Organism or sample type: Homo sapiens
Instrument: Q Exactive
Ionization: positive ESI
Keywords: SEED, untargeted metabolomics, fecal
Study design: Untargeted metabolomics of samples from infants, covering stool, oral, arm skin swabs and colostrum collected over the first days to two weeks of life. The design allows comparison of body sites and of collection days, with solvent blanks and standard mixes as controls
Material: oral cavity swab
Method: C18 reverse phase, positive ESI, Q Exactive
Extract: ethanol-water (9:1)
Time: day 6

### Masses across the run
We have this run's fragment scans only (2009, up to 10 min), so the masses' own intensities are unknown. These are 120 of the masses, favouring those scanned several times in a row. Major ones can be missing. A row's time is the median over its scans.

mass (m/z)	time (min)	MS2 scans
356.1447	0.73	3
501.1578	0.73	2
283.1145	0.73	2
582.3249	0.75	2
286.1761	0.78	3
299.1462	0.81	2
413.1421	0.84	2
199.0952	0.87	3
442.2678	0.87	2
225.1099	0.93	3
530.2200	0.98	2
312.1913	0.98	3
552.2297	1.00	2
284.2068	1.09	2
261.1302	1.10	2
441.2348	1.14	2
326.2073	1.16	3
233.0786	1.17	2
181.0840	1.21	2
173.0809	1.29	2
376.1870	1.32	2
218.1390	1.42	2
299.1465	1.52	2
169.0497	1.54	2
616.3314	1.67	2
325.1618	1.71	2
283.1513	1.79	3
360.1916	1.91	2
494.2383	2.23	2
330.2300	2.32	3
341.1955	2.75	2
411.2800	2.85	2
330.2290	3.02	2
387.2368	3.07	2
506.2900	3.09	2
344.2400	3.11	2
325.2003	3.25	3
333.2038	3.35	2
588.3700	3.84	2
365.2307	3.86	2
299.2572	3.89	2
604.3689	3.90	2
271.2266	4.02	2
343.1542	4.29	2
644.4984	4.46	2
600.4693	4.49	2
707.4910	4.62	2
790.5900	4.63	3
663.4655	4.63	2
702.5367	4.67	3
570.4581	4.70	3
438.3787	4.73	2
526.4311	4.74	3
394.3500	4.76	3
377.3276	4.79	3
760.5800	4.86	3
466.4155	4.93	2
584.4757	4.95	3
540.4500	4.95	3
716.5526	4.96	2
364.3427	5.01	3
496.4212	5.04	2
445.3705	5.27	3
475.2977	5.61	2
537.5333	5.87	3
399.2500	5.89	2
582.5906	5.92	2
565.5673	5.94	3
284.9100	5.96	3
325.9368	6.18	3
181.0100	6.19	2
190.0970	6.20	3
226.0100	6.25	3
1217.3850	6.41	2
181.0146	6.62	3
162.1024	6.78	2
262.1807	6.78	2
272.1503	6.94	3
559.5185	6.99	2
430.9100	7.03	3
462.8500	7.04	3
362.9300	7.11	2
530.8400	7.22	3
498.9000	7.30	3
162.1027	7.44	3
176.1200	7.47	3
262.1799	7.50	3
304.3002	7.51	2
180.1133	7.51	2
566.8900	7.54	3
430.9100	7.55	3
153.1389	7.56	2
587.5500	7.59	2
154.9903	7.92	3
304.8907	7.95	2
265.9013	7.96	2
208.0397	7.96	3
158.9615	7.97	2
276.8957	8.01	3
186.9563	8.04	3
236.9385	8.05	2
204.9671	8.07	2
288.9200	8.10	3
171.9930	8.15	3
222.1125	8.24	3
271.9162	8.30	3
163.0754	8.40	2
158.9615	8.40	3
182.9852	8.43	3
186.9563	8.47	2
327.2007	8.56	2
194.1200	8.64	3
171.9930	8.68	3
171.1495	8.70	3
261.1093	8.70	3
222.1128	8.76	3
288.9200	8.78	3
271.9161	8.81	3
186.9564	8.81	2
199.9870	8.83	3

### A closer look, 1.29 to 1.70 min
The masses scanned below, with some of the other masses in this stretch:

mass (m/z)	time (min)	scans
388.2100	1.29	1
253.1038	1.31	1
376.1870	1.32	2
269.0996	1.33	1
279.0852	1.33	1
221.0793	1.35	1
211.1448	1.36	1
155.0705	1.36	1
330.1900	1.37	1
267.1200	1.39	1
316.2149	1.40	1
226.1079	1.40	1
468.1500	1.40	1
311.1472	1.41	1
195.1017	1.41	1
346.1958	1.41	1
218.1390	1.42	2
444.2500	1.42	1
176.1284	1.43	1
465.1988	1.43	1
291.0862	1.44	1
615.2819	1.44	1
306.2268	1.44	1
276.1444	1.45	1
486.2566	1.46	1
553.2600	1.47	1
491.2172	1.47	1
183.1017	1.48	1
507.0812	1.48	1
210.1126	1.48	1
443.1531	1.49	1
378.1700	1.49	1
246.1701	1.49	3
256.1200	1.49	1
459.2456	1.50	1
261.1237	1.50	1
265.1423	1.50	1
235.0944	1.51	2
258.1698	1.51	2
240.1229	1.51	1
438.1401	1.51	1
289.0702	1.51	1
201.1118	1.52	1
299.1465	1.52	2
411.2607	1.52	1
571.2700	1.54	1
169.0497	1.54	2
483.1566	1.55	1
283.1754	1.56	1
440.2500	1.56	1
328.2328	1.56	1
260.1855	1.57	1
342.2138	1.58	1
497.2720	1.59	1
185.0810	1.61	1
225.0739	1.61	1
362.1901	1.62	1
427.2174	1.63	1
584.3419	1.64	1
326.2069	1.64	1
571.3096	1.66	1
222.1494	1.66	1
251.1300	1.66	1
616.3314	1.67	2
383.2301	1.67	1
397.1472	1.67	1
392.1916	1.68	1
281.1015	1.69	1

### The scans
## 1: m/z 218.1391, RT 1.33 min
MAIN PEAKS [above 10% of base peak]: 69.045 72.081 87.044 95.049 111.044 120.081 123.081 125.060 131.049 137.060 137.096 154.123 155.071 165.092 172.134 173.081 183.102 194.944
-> Ion formula C10H20NO4+; adduct and structure open.
Fragment ions: 87.044 = C4H7O2+; 95.049 = C6H7O+; 111.044 = C6H7O2+; 123.081 = C8H11O+; 125.060 = C7H9O2+; 137.060 = C8H9O2+; 137.096 = C9H13O+; 154.123 = C9H16NO+ (loss of CH2O2 + H2O); 155.071 = C8H11O3+; 165.092 = C10H13O2+ (loss of 2 H2O + NH3); 172.134 = C9H18NO2+ (loss of CH2O2); 173.081 = C8H13O4+ (loss of C2H7N); 183.102 = C10H15O3+ (loss of H2O + NH3)

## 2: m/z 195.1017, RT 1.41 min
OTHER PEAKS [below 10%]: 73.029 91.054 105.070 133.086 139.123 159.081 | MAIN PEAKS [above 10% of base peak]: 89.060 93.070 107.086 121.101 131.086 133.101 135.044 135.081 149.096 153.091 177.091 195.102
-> Ion formula C11H15O3+; adduct and structure open.
Fragment ions: 73.029 = C3H5O2+; 91.054 = C7H7+; 93.070 = C7H9+; 105.070 = C8H9+ (loss of C3H6O3); 107.086 = C8H11+ (loss of C3H4O3); 121.101 = C9H13+ (loss of C2H2O3); 131.086 = C10H11+ (loss of CH2O2 + H2O); 133.101 = C10H13+ (loss of CH2O3); 135.044 = C8H7O2+ (loss of C3H8O); 135.081 = C9H11O+ (loss of C2H4O2); 149.096 = C10H13O+ (loss of CH2O2); 153.091 = C9H13O2+ (loss of C2H2O); 159.081 = C11H11O+ (loss of 2 H2O); 177.091 = C11H13O2+ (loss of H2O); 195.102 = precursor

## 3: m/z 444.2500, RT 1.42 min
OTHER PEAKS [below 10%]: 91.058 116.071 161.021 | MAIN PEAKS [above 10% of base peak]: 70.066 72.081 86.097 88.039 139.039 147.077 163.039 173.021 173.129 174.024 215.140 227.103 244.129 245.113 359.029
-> Fragments with one fitting formula: 139.039 C7H7O3+, 116.071 C5H10NO2+, 88.039 C3H6NO2+, 86.097 C5H12N+, 72.081 C4H10N+, 70.066 C4H8N+. Ranked ion formulas (unconfirmed): C24H34N3O5+ 0.28.

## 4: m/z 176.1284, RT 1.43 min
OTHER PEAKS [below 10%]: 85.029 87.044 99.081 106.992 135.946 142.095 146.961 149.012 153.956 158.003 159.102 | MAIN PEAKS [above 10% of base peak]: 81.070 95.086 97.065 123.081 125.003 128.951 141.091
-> Ion C8H18NO3+, likely [M+NH4]+ of C8H14O3; structure open.
Chance of each structure for C8H14O3 [M+NH4]+: 5-ethyl-5-[(1R)-1-hydroxyethyl]oxolan-2-one, CCC1(C(C)O)CCC(=O)O1, p=0.05; 4-ethyl-5-oxohexanoic acid, CCC(CCC(=O)O)C(C)=O, p=0.05; 6-(1-hydroxyethyl)-5-methyloxan-2-one, CC(O)C1OC(=O)CCC1C, p=0.04; something else, p=0.86
Fragment ions: 81.070 = C6H9+; 85.029 = C4H5O2+; 87.044 = C4H7O2+ (loss of C4H11NO); 95.086 = C7H11+; 97.065 = C6H9O+; 123.081 = C8H11O+ (loss of 2 H2O + NH3); 141.091 = C8H13O2+ (loss of H2O + NH3)

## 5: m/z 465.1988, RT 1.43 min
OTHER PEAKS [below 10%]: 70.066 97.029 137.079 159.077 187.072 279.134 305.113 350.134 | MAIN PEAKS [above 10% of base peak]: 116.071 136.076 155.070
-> Ion C21H29N4O8+, likely [M+H]+ of C21H28N4O8; structure open.
Fragment ions: 70.066 = C4H8N+; 116.071 = C5H10NO2+; 136.076 = C8H10NO+; 155.070 = C8H11O3+; 159.077 = C6H11N2O3+; 187.072 = C7H11N2O4+; 279.134 = C14H19N2O4+

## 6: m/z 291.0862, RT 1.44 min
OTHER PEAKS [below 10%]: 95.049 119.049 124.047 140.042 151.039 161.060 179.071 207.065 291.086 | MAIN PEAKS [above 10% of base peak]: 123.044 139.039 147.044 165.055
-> Putatively epicatechin (C15H14O6, [M+H]+): Oc1cc(O)c2c(c1)OC(c1ccc(O)c(O)c1)C(O)C2 The isomer 3`,4,4`,5,7-Pentahydroxyflavan (Oc1cc(O)c2c(c1)OC(c1ccc(O)c(O)c1)CC2O) fits about as well.
Fragment ions: 95.049 = C6H7O+; 119.049 = C8H7O+; 123.044 = C7H7O2+; 139.039 = C7H7O3+; 147.044 = C9H7O2+; 151.039 = C8H7O3+; 161.060 = C10H9O2+; 165.055 = C9H9O3+; 179.071 = C10H11O3+; 207.065 = C11H11O4+ (loss of C4H4O2); 291.086 = precursor

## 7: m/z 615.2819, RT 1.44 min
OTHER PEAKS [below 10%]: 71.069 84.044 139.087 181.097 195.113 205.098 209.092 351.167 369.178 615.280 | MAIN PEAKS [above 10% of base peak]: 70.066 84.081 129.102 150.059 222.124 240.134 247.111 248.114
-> Ion C26H43N6O9S+, likely [M+H]+ of C26H42N6O9S; structure open.
Chance of each structure for C26H42N6O9S [M+H]+: CSCCC(NC(=O)C1CCCN1C(=O)C(CCC(=O)O)NC(=O)C(CCCCN)NC(=O)C1CCC(=O)N1)C(=O)O (in silico), p=0.21; something else, p=0.79
Fragment ions: 70.066 = C4H8N+; 84.081 = C5H10N+; 129.102 = C6H13N2O+; 150.059 = C5H12NO2S+; 181.097 = C9H13N2O2+; 195.113 = C10H15N2O2+; 205.098 = C11H13N2O2+; 209.092 = C10H13N2O3+; 222.124 = C11H16N3O2+; 240.134 = C11H18N3O3+; 369.178 = C16H25N4O6+; 615.280 = precursor

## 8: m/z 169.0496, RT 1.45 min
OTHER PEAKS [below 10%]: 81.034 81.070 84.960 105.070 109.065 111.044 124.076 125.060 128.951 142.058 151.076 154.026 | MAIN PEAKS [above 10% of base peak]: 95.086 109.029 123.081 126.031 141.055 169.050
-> Ion C8H9O4+, likely [M+H]+ of C8H8O4; structure open.
Chance of each structure for C8H8O4 [M+H]+: 2,6-Dimethoxyquinone, COC1=CC(=O)C=C(OC)C1=O, p=0.18; 2,5-Dimethoxy-1,4-benzoquinone, COC1=CC(=O)C(OC)=CC1=O, p=0.14; 4,5-dimethoxycyclohexa-3,5-diene-1,2-dione, COC1=CC(=O)C(=O)C=C1OC, p=0.05; 3,5-dimethoxycyclohexa-3,5-diene-1,2-dione, COC1=CC(=O)C(=O)C(OC)=C1, p=0.04; something else, p=0.59
Fragment ions: 81.034 = C5H5O+ (loss of C3H4O3); 81.070 = C6H9+ (loss of C2O4); 109.029 = C6H5O2+ (loss of C2H4O2); 111.044 = C6H7O2+ (loss of C2H2O2); 126.031 = C6H6O3+•; 141.055 = C7H9O3+ (loss of CO); 169.050 = precursor

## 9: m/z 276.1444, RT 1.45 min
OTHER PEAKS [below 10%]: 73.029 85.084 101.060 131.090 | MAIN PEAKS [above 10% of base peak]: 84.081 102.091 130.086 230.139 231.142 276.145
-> Ion C12H22NO6+, likely [M+H]+ of C12H21NO6; structure open.
Fragment ions: 73.029 = C3H5O2+; 84.081 = C5H10N+; 101.060 = C5H9O2+; 102.091 = C5H12NO+; 130.086 = C6H12NO2+; 230.139 = C11H20NO4+ (loss of CH2O2); 276.145 = precursor

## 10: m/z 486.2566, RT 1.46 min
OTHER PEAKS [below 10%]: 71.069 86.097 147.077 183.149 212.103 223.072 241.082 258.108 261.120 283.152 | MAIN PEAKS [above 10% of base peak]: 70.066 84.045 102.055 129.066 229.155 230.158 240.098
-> Ion formula C21H36N5O8+; adduct and structure open.
Fragment ions: 70.066 = C4H8N+; 84.045 = C4H6NO+; 86.097 = C5H12N+; 102.055 = C4H8NO2+; 129.066 = C5H9N2O2+; 147.077 = C5H11N2O3+; 183.149 = C10H19N2O+; 229.155 = C11H21N2O3+; 240.098 = C10H14N3O4+; 258.108 = C10H16N3O5+

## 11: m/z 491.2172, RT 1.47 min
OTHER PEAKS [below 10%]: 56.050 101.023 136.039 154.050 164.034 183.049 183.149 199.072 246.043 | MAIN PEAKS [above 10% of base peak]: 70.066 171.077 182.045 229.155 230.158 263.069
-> Ion formula C20H35N4O8S+; adduct and structure open.
Fragment ions: 70.066 = C4H8N+; 101.023 = C4H5O3+; 171.077 = C7H11N2O3+; 182.045 = C8H8NO4+; 183.149 = C10H19N2O+; 229.155 = C11H21N2O3+; 246.043 = C9H12NO5S+

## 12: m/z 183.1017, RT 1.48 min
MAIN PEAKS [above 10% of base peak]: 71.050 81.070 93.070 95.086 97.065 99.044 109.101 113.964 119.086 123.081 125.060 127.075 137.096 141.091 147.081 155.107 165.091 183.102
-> Ion formula C10H15O3+; adduct and structure open.
Fragment ions: 71.050 = C4H7O+; 81.070 = C6H9+; 93.070 = C7H9+ (loss of C3H6O3); 95.086 = C7H11+ (loss of C3H4O3); 97.065 = C6H9O+ (loss of C4H6O2); 99.044 = C5H7O2+ (loss of C5H8O); 109.101 = C8H13+ (loss of C2H2O3); 119.086 = C9H11+ (loss of CH2O2 + H2O); 123.081 = C8H11O+ (loss of C2H4O2); 125.060 = C7H9O2+ (loss of C3H6O); 127.075 = C7H11O2+ (loss of C3H4O); 137.096 = C9H13O+ (loss of CH2O2); 141.091 = C8H13O2+ (loss of C2H2O); 147.081 = C10H11O+ (loss of 2 H2O); 155.107 = C9H15O2+ (loss of CO); 165.091 = C10H13O2+ (loss of H2O); 183.102 = precursor

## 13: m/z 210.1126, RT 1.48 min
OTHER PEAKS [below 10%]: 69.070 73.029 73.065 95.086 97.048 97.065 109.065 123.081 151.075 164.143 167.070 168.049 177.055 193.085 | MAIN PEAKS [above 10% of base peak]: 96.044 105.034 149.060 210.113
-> Ion formula C11H16NO3+; adduct and structure open.
Fragment ions: 69.070 = C5H9+; 73.029 = C3H5O2+; 73.065 = C4H9O+; 96.044 = C5H6NO+; 105.034 = C7H5O+; 109.065 = C7H9O+; 149.060 = C9H9O2+ (loss of C2H7NO); 151.075 = C9H11O2+ (loss of C2H5NO); 167.070 = C9H11O3+ (loss of C2H5N); 193.085 = C11H13O3+ (loss of NH3); 210.113 = precursor

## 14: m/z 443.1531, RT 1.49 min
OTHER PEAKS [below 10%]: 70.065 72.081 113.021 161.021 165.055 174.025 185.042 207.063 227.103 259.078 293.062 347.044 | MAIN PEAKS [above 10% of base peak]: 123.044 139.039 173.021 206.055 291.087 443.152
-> Ion C18H28NaO11+, likely [M+Na]+ of C18H28O11; structure open.
Fragment ions: 113.021 = C3H6NaO3+; 123.044 = C7H7O2+; 139.039 = C7H7O3+; 161.021 = C7H6NaO3+; 165.055 = C9H9O3+; 173.021 = C8H6NaO3+; 185.042 = C6H10NaO5+; 206.055 = C9H11NaO4+•; 207.063 = C9H12NaO4+; 259.078 = C9H16NaO7+; 291.087 = C15H15O6+; 293.062 = C12H14NaO7+; 443.152 = precursor

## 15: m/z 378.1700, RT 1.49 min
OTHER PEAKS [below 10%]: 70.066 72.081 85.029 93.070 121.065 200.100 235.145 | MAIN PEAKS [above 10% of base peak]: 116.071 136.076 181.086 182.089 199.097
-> Fragments with one fitting formula: 121.065 C8H9O+, 116.071 C5H10NO2+, 72.081 C4H10N+, 70.066 C4H8N+. Ranked ion formulas (unconfirmed): C15H28N3O6S+ 0.09.

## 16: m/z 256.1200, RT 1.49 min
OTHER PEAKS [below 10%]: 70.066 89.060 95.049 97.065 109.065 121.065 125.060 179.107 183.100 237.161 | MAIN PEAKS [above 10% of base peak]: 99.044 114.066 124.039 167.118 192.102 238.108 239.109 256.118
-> Fragments with one fitting formula: 89.060 C4H9O2+, 70.066 C4H8N+.

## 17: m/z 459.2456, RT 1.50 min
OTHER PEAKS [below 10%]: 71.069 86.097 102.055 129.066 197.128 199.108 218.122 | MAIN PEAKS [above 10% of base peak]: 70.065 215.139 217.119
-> Ion formula C20H35N4O8+; adduct and structure open.
Fragment ions: 70.065 = C4H8N+; 86.097 = C5H12N+; 215.139 = C10H19N2O3+; 217.119 = C9H17N2O4+

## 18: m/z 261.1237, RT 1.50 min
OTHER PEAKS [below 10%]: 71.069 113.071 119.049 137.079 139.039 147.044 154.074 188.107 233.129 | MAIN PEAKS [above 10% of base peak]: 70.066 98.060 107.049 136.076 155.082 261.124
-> cyclo(tyrosyl-prolyl), C14H16N2O3, [M+H]+, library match (level 2). SMILES O=C1C(Cc2ccc(O)cc2)N=C(O)C2CCCN12.
Fragment ions: 70.066 = C4H8N+ pyrrolinium (proline/pyrrolidine immonium); 98.060 = C5H8NO+; 107.049 = C7H7O+ hydroxybenzyl; 113.071 = C5H9N2O+; 119.049 = C8H7O+; 136.076 = C8H10NO+ tyrosine immonium; 147.044 = C9H7O2+; 155.082 = C7H11N2O2+; 188.107 = C12H14NO+ (loss of C2H3NO2); 233.129 = C13H17N2O2+ (loss of CO); 261.124 = precursor

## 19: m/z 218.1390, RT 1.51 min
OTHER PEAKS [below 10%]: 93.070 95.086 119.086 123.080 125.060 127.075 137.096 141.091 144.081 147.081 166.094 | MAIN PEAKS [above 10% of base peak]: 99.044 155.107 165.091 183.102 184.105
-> Ion C10H20NO4+, likely [M+NH4]+ of C10H16O4; structure open.
Chance of each structure for C10H16O4 [M+NH4]+: 6,9-dioxo-decanoic acid, CC(=O)CCC(=O)CCCCC(=O)O, p=0.18; something else, p=0.82
Fragment ions: 99.044 = C5H7O2+; 123.080 = C8H11O+; 127.075 = C7H11O2+ (loss of C3H9NO2); 137.096 = C9H13O+; 141.091 = C8H13O2+ (loss of C2H7NO2); 155.107 = C9H15O2+ (loss of CH5NO2); 165.091 = C10H13O2+ (loss of 2 H2O + NH3); 183.102 = C10H15O3+ (loss of H2O + NH3)

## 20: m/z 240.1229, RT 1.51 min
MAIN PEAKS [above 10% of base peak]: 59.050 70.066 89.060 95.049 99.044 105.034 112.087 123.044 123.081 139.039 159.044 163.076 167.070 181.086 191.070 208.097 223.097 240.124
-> Ion formula C12H18NO4+; adduct and structure open.
Fragment ions: 59.050 = C3H7O+; 70.066 = C4H8N+; 89.060 = C4H9O2+; 95.049 = C6H7O+; 99.044 = C5H7O2+; 105.034 = C7H5O+; 123.044 = C7H7O2+; 123.081 = C8H11O+; 139.039 = C7H7O3+; 159.044 = C10H7O2+; 163.076 = C10H11O2+ (loss of C2H7NO2); 167.070 = C9H11O3+ (loss of C3H7NO); 181.086 = C10H13O3+ (loss of C2H5NO); 191.070 = C11H11O3+; 208.097 = C11H14NO3+ (loss of CH4O); 223.097 = C12H15O4+ (loss of NH3); 240.124 = precursor

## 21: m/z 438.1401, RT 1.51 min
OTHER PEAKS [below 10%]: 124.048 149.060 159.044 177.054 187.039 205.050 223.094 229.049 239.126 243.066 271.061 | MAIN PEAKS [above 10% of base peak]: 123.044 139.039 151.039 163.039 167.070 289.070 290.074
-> Ion C20H24NO10+, likely [M+NH4]+ of C20H20O10; structure open. Likely class: Flavonoids.
Fragment ions: 123.044 = C7H7O2+; 139.039 = C7H7O3+; 151.039 = C8H7O3+; 159.044 = C10H7O2+; 163.039 = C9H7O3+; 167.070 = C9H11O3+; 177.054 = C10H9O3+; 187.039 = C11H7O3+; 289.070 = C15H13O6+

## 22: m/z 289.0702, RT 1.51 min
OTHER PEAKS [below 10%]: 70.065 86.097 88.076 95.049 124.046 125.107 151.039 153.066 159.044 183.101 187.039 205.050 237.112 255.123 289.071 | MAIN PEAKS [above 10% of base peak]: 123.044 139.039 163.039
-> Ion C15H13O6+, likely [M+H]+ of C15H12O6; structure open.
Fragment ions: 95.049 = C6H7O+; 123.044 = C7H7O2+; 139.039 = C7H7O3+; 151.039 = C8H7O3+; 163.039 = C9H7O3+; 187.039 = C11H7O3+; 289.071 = precursor

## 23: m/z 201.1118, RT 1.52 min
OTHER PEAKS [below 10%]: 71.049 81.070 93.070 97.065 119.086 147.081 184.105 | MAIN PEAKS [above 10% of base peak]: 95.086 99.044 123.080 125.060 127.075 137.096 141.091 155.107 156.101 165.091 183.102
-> Ion formula C10H17O4+; adduct and structure open.
Fragment ions: 71.049 = C4H7O+; 81.070 = C6H9+; 93.070 = C7H9+; 95.086 = C7H11+; 97.065 = C6H9O+; 99.044 = C5H7O2+; 119.086 = C9H11+; 123.080 = C8H11O+ (loss of C2H6O3); 125.060 = C7H9O2+ (loss of C3H8O2); 127.075 = C7H11O2+ (loss of C3H6O2); 137.096 = C9H13O+ (loss of CH2O2 + H2O); 141.091 = C8H13O2+ (loss of C2H4O2); 147.081 = C10H11O+ (loss of 3 H2O); 155.107 = C9H15O2+ (loss of CH2O2); 165.091 = C10H13O2+ (loss of 2 H2O); 183.102 = C10H15O3+ (loss of H2O)

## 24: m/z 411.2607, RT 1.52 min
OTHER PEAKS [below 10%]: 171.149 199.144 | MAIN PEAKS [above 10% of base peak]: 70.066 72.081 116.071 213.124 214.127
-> Likely CC(C)C(N)C(=O)NC(C(=O)N1CCCC1C(=O)N1CCCC1C(=O)O)C(C)C or a close isomer (C20H34N4O5, [M+H]+).
Fragment ions: 70.066 = C4H8N+; 72.081 = C4H10N+; 116.071 = C5H10NO2+; 171.149 = C9H19N2O+; 213.124 = C10H17N2O3+

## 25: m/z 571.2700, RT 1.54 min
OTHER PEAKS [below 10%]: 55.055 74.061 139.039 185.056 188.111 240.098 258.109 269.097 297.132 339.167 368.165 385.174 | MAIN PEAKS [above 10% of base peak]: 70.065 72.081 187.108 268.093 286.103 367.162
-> Ion formula probably C24H39N6O10+.
Fragment ions: 70.065 = C4H8N+; 72.081 = C4H10N+; 74.061 = C3H8NO+; 185.056 = C7H9N2O4+; 187.108 = C8H15N2O3+; 268.093 = C11H14N3O5+; 286.103 = C11H16N3O6+

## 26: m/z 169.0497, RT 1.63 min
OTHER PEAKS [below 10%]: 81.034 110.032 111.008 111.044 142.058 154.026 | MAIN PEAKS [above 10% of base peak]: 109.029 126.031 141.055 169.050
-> Ion formula C8H9O4+; adduct and structure open.
Fragment ions: 81.034 = C5H5O+ (loss of C3H4O3); 109.029 = C6H5O2+ (loss of C2H4O2); 126.031 = C6H6O3+•; 141.055 = C7H9O3+ (loss of CO); 169.050 = precursor

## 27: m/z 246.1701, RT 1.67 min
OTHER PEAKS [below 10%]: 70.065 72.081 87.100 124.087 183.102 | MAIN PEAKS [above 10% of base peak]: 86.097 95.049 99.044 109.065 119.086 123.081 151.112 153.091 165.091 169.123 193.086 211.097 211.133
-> Ion formula C12H24NO4+; adduct and structure open.
Fragment ions: 95.049 = C6H7O+; 99.044 = C5H7O2+; 109.065 = C7H9O+; 119.086 = C9H11+; 123.081 = C8H11O+; 151.112 = C10H15O+; 153.091 = C9H13O2+; 165.091 = C10H13O2+; 169.123 = C10H17O2+ (loss of C2H7NO2); 183.102 = C10H15O3+; 211.133 = C12H19O3+ (loss of H2O + NH3)

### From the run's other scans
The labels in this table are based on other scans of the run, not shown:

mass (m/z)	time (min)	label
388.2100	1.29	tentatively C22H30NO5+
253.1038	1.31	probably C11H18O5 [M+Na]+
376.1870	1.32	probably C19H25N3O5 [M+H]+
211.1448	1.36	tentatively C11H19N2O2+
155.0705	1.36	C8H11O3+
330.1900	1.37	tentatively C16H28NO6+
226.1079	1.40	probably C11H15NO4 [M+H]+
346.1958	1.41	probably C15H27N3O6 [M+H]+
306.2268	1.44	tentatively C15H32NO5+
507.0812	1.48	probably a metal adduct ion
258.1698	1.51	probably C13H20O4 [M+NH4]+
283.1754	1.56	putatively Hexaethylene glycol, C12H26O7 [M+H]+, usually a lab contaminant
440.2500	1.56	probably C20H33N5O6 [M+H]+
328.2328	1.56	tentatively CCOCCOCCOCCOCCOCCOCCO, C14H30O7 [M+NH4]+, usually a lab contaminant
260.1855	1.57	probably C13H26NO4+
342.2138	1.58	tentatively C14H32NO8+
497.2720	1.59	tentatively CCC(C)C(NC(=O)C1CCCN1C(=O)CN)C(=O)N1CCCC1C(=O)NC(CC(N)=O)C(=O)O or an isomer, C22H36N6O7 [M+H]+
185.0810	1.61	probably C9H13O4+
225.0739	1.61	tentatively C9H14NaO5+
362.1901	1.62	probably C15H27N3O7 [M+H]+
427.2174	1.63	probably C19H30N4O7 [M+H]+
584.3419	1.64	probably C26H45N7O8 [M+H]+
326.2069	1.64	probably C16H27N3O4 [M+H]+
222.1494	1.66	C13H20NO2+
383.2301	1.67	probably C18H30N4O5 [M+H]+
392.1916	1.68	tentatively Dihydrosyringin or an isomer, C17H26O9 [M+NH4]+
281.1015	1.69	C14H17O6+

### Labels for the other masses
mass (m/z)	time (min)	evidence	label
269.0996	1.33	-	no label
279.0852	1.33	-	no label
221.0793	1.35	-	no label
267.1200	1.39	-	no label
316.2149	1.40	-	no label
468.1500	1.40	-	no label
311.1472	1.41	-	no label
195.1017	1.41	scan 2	C11H15O3+
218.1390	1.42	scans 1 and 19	probably C10H16O4 [M+NH4]+
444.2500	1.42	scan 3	no label
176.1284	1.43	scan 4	probably C8H14O3 [M+NH4]+
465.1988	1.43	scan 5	probably C21H28N4O8 [M+H]+
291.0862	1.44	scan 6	putatively epicatechin or an isomer, C15H14O6 [M+H]+
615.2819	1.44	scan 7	probably C26H42N6O9S [M+H]+
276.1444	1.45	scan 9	probably C12H21NO6 [M+H]+
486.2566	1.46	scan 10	C21H36N5O8+
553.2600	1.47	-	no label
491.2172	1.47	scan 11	C20H35N4O8S+
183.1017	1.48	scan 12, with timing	probably [M+H-H2O]+ of the molecule that gives 218.1390 (C10H16O4)
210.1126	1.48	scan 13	C11H16NO3+
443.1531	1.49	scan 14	probably C18H28O11 [M+Na]+
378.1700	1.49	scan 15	no label
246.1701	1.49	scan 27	C12H24NO4+
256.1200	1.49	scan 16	no label
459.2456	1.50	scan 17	C20H35N4O8+
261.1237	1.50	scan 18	putatively cyclo(tyrosyl-prolyl), C14H16N2O3 [M+H]+
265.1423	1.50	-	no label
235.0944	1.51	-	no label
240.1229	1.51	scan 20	C12H18NO4+
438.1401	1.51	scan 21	probably C20H20O10 [M+NH4]+
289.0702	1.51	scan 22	probably C15H12O6 [M+H]+
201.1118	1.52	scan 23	C10H17O4+
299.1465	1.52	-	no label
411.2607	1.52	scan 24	likely CC(C)C(N)C(=O)NC(C(=O)N1CCCC1C(=O)N1CCCC1C(=O)O)C(C)C or an isomer, C20H34N4O5 [M+H]+
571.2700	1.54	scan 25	tentatively C24H39N6O10+
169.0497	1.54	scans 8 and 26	probably C8H8O4 [M+H]+
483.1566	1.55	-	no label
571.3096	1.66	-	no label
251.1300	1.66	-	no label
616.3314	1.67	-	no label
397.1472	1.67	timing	probably [M+Na]+ of the molecule that gives 392.1916 (tentatively Dihydrosyringin or an isomer)

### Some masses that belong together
- At 1.42 min, 2 masses probably come from one molecule, C10H16O4: 218.1390 [M+NH4]+ and 183.1017 [M+H-H2O]+.
- At 1.68 min, 2 masses probably come from one molecule, tentatively Dihydrosyringin or an isomer (C17H26O9): 392.1916 [M+NH4]+ and 397.1472 [M+Na]+.